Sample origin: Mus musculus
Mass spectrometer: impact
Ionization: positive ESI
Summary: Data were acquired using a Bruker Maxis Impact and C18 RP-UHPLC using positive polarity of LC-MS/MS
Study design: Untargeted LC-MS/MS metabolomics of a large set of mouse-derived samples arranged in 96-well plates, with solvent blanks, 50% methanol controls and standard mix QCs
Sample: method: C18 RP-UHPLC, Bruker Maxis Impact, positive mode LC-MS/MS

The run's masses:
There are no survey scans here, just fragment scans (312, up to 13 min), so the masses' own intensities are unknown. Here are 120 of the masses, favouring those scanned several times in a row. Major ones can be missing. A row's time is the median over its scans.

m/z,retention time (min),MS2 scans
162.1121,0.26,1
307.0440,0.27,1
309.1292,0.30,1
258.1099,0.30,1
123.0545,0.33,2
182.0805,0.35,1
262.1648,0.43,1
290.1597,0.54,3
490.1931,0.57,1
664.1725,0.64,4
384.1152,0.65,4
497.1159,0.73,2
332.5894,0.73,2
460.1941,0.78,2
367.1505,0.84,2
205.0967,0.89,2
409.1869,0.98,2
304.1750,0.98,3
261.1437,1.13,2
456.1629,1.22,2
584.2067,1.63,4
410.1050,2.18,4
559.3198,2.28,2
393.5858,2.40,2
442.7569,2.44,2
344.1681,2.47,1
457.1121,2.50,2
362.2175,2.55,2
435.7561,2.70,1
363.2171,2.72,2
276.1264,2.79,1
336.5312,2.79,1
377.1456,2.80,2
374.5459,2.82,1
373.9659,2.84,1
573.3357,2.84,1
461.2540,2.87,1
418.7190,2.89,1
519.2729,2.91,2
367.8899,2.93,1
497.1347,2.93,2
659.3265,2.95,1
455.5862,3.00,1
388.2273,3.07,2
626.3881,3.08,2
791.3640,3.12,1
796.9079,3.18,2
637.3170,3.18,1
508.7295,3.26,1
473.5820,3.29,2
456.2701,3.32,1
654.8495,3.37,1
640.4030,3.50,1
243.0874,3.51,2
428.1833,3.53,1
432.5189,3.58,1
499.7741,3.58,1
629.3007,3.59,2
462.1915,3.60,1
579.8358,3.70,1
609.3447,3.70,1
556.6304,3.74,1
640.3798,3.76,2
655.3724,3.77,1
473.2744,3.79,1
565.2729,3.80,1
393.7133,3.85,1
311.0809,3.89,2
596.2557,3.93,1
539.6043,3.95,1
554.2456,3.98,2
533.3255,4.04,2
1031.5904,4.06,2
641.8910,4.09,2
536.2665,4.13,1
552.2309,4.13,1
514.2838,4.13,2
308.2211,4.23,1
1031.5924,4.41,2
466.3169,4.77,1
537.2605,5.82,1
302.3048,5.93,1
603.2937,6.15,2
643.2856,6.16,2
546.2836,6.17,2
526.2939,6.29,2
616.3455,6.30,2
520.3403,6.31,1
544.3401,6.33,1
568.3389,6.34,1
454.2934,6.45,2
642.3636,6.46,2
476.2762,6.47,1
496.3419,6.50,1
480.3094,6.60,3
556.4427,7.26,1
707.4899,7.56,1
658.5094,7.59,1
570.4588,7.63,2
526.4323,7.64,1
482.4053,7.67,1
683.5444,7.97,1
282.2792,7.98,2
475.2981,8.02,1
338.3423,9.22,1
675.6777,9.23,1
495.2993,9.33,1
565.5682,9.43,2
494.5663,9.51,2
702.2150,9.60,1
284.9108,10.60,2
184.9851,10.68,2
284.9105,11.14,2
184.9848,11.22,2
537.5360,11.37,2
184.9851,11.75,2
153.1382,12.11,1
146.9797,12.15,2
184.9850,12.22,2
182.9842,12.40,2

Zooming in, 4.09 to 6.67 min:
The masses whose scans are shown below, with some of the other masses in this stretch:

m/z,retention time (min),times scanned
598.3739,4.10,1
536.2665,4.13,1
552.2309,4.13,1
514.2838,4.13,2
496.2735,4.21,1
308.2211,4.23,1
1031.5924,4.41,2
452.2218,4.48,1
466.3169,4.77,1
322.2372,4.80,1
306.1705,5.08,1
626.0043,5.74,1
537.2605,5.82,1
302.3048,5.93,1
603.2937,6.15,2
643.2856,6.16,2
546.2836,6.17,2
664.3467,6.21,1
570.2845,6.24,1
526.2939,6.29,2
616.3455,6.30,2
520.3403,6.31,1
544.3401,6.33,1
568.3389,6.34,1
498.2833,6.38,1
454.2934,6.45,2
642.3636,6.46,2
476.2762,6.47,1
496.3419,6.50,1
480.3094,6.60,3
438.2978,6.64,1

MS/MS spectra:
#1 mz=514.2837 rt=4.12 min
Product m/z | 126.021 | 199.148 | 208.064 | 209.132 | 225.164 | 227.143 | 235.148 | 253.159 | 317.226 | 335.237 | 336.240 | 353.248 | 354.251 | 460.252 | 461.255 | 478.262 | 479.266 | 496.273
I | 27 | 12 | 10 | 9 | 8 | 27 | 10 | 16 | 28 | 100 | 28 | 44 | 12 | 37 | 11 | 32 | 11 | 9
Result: [M+H]+ of C26H43NO7S, probably 7-oxo-taurodeoxycholate, CC(CCC(=O)NCCS(=O)(=O)O)C1CCC2C3C(=O)CC4CC(O)CCC4(C)C3CC(O)C12C. Estimated probability 0.70. Likely class: Steroids and steroid derivatives.
Structure candidates for C26H43NO7S [M+H]+, most likely first: 7-oxo-taurodeoxycholate, CC(CCC(=O)NCCS(=O)(=O)O)C1CCC2C3C(=O)CC4CC(O)CCC4(C)C3CC(O)C12C (0.70) | other (0.30)
Peak formulas, by exact mass: m/z 126.021 C2H8NO3S+ | m/z 199.148 C15H19+ | m/z 209.132 C16H17+ | m/z 225.164 C17H21+ | m/z 227.143 C16H19O+ | m/z 235.148 C18H19+ | m/z 253.159 C18H21O+ | m/z 317.226 C24H29+ | m/z 335.237 C24H31O+ | m/z 460.252 C26H38NO4S+ (3 H2O lost) | m/z 478.262 C26H40NO5S+ (2 H2O lost) | m/z 496.273 C26H42NO6S+ (H2O lost)

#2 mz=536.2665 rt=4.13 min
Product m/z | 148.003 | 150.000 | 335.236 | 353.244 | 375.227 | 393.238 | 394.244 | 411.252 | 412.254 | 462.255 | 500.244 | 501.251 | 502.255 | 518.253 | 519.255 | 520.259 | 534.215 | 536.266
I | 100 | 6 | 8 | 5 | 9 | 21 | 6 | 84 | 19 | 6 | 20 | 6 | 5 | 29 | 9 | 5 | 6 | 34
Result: Comes out with scan 1, and the two masses fit one molecule, C26H43NO7S, as [M+H]+ there and [M+Na]+ here. The ion is then C26H43NNaO7S+.
Peak formulas, by exact mass: m/z 411.252 C21H40NaO4S+ | m/z 518.253 C26H41NNaO6S+ (H2O lost) | m/z 536.266 C26H43NNaO7S+ (precursor)

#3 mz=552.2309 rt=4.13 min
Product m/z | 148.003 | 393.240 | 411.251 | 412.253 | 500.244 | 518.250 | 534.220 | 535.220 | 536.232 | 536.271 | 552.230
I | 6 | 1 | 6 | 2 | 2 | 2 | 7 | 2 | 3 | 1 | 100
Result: Ranked ion formulas (unconfirmed): C27H33F3N3O6+, score 0.16.

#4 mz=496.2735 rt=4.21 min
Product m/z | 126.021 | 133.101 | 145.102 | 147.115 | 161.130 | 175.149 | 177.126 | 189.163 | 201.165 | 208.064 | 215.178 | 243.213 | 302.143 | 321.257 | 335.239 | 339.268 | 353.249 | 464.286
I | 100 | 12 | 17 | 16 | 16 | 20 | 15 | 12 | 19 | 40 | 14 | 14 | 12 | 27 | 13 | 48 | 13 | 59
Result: Ion formula C26H42NO6S+; adduct and structure open. Estimated probability 0.95. Likely class: Steroids and steroid derivatives.
Structure candidates for C26H41NO6S [M+H]+, most likely first: CC(=CCC(=O)NCCS(=O)(=O)O)C1CCC2C3C(O)CC4CC(=O)CCC4(C)C3CCC12C (0.11) | CC(CCC(=O)NCCS(=O)(=O)O)C1CCC2C3CCC4CC(=O)CCC4(C)C3=CC(O)C12C (in silico) (0.03) | other (0.86)
Peak formulas, by exact mass: m/z 126.021 C2H8NO3S+ | m/z 133.101 C10H13+ | m/z 147.115 C11H15+ | m/z 177.126 C12H17O+ | m/z 189.163 C14H21+ | m/z 208.064 C7H14NO4S+ | m/z 215.178 C16H23+ | m/z 243.213 C15H31S+ | m/z 321.257 C24H33+ | m/z 335.239 C21H35OS+ | m/z 339.268 C24H35O+ | m/z 353.249 C21H37O2S+

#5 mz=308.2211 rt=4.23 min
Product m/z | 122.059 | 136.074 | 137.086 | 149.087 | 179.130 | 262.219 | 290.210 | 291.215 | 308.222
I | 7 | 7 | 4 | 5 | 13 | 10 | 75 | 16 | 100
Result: C18H30NO3+; most likely C18H29NO3 as [M+H]+. No structure assigned. Estimated probability 0.97.
Structure candidates for C18H29NO3 [M+H]+, most likely first: 1-hydroxy-12-(5-hydroxy-6-methylpyridin-2-yl)dodecan-6-one, Cc1nc(CCCCCCC(=O)CCCCCO)ccc1O (0.06) | 12-(4-hydroxyanilino)dodecanoic acid, O=C(O)CCCCCCCCCCCNc1ccc(O)cc1 (0.04) | O=C(O)CC1(CN2CC3(CCCCC3)CC2=O)CCCCC1 (0.03) | other (0.87)
Peak formulas, by exact mass: m/z 122.059 C7H8NO+ | m/z 136.074 C8H10NO+ | m/z 179.130 C11H17NO+• | m/z 290.210 C18H28NO2+ (H2O lost) | m/z 308.222 C18H30NO3+ (precursor)

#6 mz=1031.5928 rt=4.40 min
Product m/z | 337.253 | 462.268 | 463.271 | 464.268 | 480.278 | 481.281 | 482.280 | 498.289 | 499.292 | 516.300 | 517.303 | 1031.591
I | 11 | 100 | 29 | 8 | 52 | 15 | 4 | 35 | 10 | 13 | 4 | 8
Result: Ion formula C52H91N2O14S2+; adduct and structure open. Estimated probability 1.00. Likely class: Steroids and steroid derivatives.
Peak formulas, by exact mass: m/z 337.253 C24H33O+ | m/z 1031.591 C52H91N2O14S2+ (precursor)

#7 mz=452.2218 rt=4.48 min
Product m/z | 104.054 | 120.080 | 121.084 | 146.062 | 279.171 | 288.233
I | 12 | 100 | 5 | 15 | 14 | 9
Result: Ranked ion formulas (unconfirmed): C22H34N3O5S+, score 0.18. Small ions: 120.080 C8H10N+.

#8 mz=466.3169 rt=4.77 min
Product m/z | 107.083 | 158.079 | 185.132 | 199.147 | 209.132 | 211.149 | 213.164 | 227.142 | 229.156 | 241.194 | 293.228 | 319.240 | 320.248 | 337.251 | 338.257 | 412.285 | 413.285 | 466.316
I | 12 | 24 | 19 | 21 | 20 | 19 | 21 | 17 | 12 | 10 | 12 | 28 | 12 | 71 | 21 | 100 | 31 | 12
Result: Ion formula C26H44NO6+; adduct and structure open. This scan alone may not settle the call.

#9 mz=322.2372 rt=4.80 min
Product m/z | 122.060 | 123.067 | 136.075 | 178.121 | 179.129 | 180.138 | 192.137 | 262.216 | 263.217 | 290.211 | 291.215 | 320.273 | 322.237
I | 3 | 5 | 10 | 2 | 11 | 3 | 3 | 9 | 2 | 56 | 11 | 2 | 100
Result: [M+H]+ of C19H31NO3; a weak lead is methyl 12-(5-hydroxy-6-methyl-2-pyridinyl)dodecanoate, COC(=O)CCCCCCCCCCCc1ccc(O)c(C)n1 or something close to it. Estimated probability 0.51.
Structure candidates for C19H31NO3 [M+H]+, most likely first: methyl 12-(5-hydroxy-6-methyl-2-pyridinyl)dodecanoate, COC(=O)CCCCCCCCCCCc1ccc(O)c(C)n1 (0.27) | other (0.73)
Peak formulas, by exact mass: m/z 122.060 C7H8NO+ | m/z 136.075 C8H10NO+ | m/z 179.129 C11H17NO+• | m/z 180.138 C11H18NO+ | m/z 192.137 C12H18NO+ | m/z 262.216 C17H28NO+ (C2H4O2 lost) | m/z 290.211 C18H28NO2+ (CH4O lost) | m/z 322.237 C19H32NO3+ (precursor)

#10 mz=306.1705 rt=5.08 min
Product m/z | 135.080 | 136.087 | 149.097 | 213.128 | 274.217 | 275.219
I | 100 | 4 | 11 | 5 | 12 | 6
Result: Ion formula probably C17H24NO4+. Estimated probability 0.76.
Peak formulas, by exact mass: m/z 135.080 C9H11O+

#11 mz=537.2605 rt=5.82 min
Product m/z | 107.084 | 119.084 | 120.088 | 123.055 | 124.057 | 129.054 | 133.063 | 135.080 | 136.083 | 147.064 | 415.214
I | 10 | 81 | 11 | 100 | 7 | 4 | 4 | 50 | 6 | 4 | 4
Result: Small ions: 135.080 C9H11O+, 123.055 C6H7N2O+, 119.084 C9H11+, 107.084 C8H11+.

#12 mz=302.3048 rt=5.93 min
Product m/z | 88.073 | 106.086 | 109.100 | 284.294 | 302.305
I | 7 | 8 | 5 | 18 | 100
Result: C18H40NO2+; most likely C18H39NO2 as [M+H]+. No structure assigned. Estimated probability 0.90.
Structure candidates for C18H39NO2 [M+H]+, most likely first: 2,2'-(Tetradecylimino)diethanol, CCCCCCCCCCCCCCN(CCO)CCO (0.35) | other (0.65)
Peak formulas, by exact mass: m/z 106.086 C4H12NO2+ | m/z 109.100 C8H13+ | m/z 284.294 C18H38NO+ (H2O lost) | m/z 302.305 C18H40NO2+ (precursor)

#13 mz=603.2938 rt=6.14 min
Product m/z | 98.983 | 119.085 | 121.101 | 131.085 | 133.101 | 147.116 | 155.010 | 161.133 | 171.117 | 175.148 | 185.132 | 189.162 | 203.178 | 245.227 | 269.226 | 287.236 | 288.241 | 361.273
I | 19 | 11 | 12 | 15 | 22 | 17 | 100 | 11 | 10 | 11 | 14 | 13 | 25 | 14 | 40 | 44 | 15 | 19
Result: Ion formula probably C29H48O11P+. Estimated probability 0.69.
Peak formulas, by exact mass: m/z 98.983 H4O4P+ | m/z 119.085 C9H11+ | m/z 121.101 C9H13+ | m/z 131.085 C10H11+ | m/z 133.101 C10H13+ | m/z 147.116 C11H15+ | m/z 155.010 C3H8O5P+ | m/z 171.117 C13H15+ | m/z 175.148 C13H19+ | m/z 185.132 C14H17+ | m/z 189.162 C14H21+ | m/z 203.178 C15H23+ | m/z 269.226 C20H29+ | m/z 287.236 C20H31O+ | m/z 361.273 C23H37O3+

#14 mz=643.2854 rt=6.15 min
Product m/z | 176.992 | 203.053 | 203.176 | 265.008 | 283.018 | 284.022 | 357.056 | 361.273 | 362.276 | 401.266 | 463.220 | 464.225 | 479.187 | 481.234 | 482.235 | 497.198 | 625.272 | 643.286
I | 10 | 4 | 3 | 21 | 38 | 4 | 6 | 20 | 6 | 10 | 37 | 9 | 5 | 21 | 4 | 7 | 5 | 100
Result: Tentatively the lipid LPI 20:4 (C29H49O12P, [M+Na]+). Estimated probability 0.56.
Peak formulas, by exact mass: m/z 176.992 C3H7NaO5P+ | m/z 203.053 C6H12NaO6+ | m/z 265.008 C6H11NaO8P+ | m/z 283.018 C6H13NaO9P+ | m/z 361.273 C23H37O3+ | m/z 463.220 C23H37NaO6P+ | m/z 481.234 C25H38O7P+ | m/z 625.272 C29H47NaO11P+ (H2O lost) | m/z 643.286 C29H49NaO12P+ (precursor)

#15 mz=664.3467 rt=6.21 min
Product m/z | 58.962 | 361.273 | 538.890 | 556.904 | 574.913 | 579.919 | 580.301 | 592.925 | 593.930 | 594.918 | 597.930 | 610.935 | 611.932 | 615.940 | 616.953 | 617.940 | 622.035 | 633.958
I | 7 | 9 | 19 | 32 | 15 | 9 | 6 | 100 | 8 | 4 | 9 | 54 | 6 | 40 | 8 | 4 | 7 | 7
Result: Ion formula probably C31H55NO12P+. This scan alone may not settle the call. Some main peaks are unassigned, so the spectrum may be mixed.

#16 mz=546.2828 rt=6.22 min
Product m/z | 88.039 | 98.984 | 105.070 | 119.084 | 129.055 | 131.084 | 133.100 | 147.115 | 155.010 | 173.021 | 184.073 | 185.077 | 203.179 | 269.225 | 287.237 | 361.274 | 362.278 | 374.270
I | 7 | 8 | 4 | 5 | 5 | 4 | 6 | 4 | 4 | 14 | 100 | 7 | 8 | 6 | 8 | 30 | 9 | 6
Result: Tentatively the lipid LPS 20:4 (C26H44NO9P, [M+H]+). Estimated probability 0.58.
Peak formulas, by exact mass: m/z 88.039 C3H6NO2+ | m/z 98.984 H4O4P+ | m/z 129.055 C6H9O3+ | m/z 133.100 C10H13+ | m/z 147.115 C11H15+ | m/z 155.010 C3H8O5P+ | m/z 173.021 C3H10O6P+ | m/z 184.073 C5H15NO4P+ | m/z 203.179 C15H23+ | m/z 269.225 C20H29+

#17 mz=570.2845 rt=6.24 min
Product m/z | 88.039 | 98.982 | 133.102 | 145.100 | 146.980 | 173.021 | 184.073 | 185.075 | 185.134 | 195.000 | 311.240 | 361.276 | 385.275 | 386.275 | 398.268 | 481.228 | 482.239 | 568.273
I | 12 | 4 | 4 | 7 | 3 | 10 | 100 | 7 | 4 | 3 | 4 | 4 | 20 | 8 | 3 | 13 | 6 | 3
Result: Probably LPS 22:6, C28H44NO9P, as [M+H]+. Estimated probability 0.81.
Peak formulas, by exact mass: m/z 88.039 C3H6NO2+ | m/z 145.100 C11H13+ | m/z 173.021 C3H10O6P+ | m/z 184.073 C5H15NO4P+

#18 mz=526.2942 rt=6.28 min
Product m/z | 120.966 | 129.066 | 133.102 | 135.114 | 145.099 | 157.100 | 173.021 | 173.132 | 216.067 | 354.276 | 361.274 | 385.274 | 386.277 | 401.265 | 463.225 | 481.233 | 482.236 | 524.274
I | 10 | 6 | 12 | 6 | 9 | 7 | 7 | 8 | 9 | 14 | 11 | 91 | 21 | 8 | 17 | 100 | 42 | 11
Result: Fragments are those of a lysophosphatidylethanolamine. Mass fits LPE 22:6, C27H44NO7P, as [M+H]+.
Peak formulas, by exact mass: m/z 157.100 C12H13+ | m/z 173.132 C13H17+ | m/z 361.274 C23H37O3+ | m/z 385.274 C25H37O3+ | m/z 481.233 C25H38O7P+ (C2H7N lost)

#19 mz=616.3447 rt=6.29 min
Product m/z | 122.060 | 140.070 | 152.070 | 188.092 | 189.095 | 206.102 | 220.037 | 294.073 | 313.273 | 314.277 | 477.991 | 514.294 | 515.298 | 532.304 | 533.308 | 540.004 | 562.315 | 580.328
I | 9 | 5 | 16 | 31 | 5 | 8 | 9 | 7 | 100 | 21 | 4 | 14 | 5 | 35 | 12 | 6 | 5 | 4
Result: C27H55NO12P+; most likely C27H54NO12P as [M+H]+. No structure assigned. Estimated probability 0.92. Likely class: Glycerophospholipids.
Structure candidates for C27H54NO12P [M+H]+, most likely first: CCCCCCCCCCCCCCCC(=O)OCC(O)COP(=O)(O)OCCNCC1(O)OCC(O)C(O)C1O (0.41) | CCCCCCCCCCCCCCCC(=O)OC(CO)COP(=O)(O)OCCNCC1(O)OCC(O)C(O)C1O (0.13) | other (0.46)
Peak formulas, by exact mass: m/z 122.060 C7H8NO+ | m/z 140.070 C7H10NO2+ | m/z 152.070 C8H10NO2+ | m/z 206.102 C8H16NO5+ | m/z 220.037 C7H11NO5P+ | m/z 313.273 C19H37O3+

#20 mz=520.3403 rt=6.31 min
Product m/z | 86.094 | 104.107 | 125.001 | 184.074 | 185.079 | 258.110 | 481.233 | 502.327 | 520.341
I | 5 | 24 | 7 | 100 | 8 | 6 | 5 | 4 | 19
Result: Fragments are those of a lysophosphatidylcholine. Mass fits LPC 18:2, C26H50NO7P, as [M+H]+.
Peak formulas, by exact mass: m/z 104.107 C5H14NO+ | m/z 502.327 C26H49NO6P+ (H2O lost) | m/z 520.341 C26H51NO7P+ (precursor)

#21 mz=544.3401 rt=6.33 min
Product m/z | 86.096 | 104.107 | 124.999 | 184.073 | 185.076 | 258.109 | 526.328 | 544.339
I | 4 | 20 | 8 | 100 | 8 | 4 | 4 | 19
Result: LPC 20:4, C28H50NO7P, [M+H]+; lysophosphatidylcholine by its class-specific fragments.
Peak formulas, by exact mass: m/z 104.107 C5H14NO+ | m/z 124.999 C2H6O4P+ | m/z 184.073 C5H15NO4P+ | m/z 544.339 C28H51NO7P+ (precursor)

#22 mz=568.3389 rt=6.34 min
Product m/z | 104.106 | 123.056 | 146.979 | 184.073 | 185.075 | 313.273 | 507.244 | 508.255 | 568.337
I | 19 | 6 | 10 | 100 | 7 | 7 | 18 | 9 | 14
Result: Probably LPC 22:6, C30H50NO7P, as [M+H]+. Estimated probability 0.80.
Peak formulas, by exact mass: m/z 104.106 C5H14NO+ | m/z 184.073 C5H15NO4P+ | m/z 313.273 C19H37O3+ | m/z 568.337 C30H51NO7P+ (precursor)

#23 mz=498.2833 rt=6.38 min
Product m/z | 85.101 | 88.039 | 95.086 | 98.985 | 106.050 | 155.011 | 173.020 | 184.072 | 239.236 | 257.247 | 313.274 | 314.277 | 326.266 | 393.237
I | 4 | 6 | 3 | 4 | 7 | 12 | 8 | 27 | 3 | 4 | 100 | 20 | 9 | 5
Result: Ion formula C22H45NO9P+; adduct and structure open. This scan alone may not settle the call.

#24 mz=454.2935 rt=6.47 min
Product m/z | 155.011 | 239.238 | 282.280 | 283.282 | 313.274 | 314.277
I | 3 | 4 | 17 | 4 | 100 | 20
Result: Level 3: LPE 16:0 | C21H44NO7P | [M+H]+.
Peak formulas, by exact mass: m/z 313.274 C19H37O3+

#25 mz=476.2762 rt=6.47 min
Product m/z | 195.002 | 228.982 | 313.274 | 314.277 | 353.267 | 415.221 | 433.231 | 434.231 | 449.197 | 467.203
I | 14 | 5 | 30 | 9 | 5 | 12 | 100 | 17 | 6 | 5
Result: Comes out with scan 24, and together they fit one molecule, C21H44NO7P, as [M+H]+ there and [M+Na]+ here. C21H44NO7P, [M+Na]+: LPE 16:0 or an isomer (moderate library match).
Peak formulas, by exact mass: m/z 195.002 C3H9NaO6P+ | m/z 415.221 C19H37NaO6P+ (C2H7NO lost) | m/z 433.231 C19H39NaO7P+ (C2H5N lost)

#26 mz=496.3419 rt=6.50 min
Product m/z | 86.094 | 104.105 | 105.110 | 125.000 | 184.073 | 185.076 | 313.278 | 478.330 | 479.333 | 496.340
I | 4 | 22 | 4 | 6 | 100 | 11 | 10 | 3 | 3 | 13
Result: lysophosphatidylcholine; LPC 16:0; C24H50NO7P; [M+H]+.
Peak formulas, by exact mass: m/z 125.000 C2H6O4P+ | m/z 184.073 C5H15NO4P+ | m/z 496.340 C24H51NO7P+ (precursor)

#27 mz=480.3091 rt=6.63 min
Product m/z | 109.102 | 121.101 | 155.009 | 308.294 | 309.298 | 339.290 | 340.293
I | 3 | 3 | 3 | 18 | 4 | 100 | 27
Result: lysophosphatidylethanolamine; LPE 18:1; C23H46NO7P; [M+H]+.
Peak formulas, by exact mass: m/z 308.294 C20H38NO+ | m/z 339.290 C21H39O3+

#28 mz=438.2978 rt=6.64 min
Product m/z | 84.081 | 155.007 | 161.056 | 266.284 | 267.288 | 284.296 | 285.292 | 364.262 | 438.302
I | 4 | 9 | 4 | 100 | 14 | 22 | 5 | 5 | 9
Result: [M+H]+ of LPE O-16:1, C21H44NO6P; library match, given at the level the spectrum supports. Compound class: ether lysophosphatidylethanolamine.
Peak formulas, by exact mass: m/z 84.081 C5H10N+ | m/z 266.284 C18H36N+

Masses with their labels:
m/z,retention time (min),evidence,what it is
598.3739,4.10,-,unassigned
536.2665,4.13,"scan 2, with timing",probably [M+Na]+ of the molecule that gives 514.2838 (likely 7-oxo-taurodeoxycholate)
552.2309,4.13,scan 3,unassigned
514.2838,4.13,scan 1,"likely 7-oxo-taurodeoxycholate, C26H43NO7S [M+H]+"
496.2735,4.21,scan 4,C26H42NO6S+
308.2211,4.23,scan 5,probably C18H29NO3 [M+H]+
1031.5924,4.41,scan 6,C52H91N2O14S2+
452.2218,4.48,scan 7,unassigned
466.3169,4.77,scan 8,probably C26H44NO6+
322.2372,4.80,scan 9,"tentatively methyl 12-(5-hydroxy-6-methyl-2-pyridinyl)dodecanoate or an isomer, C19H31NO3 [M+H]+"
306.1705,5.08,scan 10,tentatively C17H24NO4+
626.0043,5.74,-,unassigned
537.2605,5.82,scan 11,unassigned
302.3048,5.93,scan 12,probably C18H39NO2 [M+H]+
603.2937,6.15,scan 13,tentatively C29H48O11P+
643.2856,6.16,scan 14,"tentatively LPI 20:4, C29H49O12P [M+Na]+"
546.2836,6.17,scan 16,"tentatively LPS 20:4, C26H44NO9P [M+H]+"
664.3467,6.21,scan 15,tentatively C31H55NO12P+ (the spectrum may be mixed)
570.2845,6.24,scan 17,"likely LPS 22:6, C28H44NO9P [M+H]+"
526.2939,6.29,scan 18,"LPE 22:6, C27H44NO7P [M+H]+"
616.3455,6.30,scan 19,probably C27H54NO12P [M+H]+
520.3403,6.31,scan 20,"LPC 18:2, C26H50NO7P [M+H]+"
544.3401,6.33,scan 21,"LPC 20:4, C28H50NO7P [M+H]+"
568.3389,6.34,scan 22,"likely LPC 22:6, C30H50NO7P [M+H]+"
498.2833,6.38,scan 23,probably C22H45NO9P+
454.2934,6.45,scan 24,"LPE 16:0, C21H44NO7P [M+H]+"
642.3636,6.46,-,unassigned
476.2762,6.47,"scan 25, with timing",probably [M+Na]+ of the molecule that gives 454.2934 (LPE 16:0)
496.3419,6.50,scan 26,"LPC 16:0, C24H50NO7P [M+H]+"
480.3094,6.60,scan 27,"LPE 18:1, C23H46NO7P [M+H]+"
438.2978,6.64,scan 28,"putatively LPE O-16:1, C21H44NO6P [M+H]+"

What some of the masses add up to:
- At 4.13 min, 2 masses probably come from one molecule, likely 7-oxo-taurodeoxycholate (C26H43NO7S): 514.2838 [M+H]+ and 536.2665 [M+Na]+.
- At 6.45 min, 2 masses probably come from one molecule, LPE 16:0 (C21H44NO7P): 454.2934 [M+H]+ and 476.2762 [M+Na]+.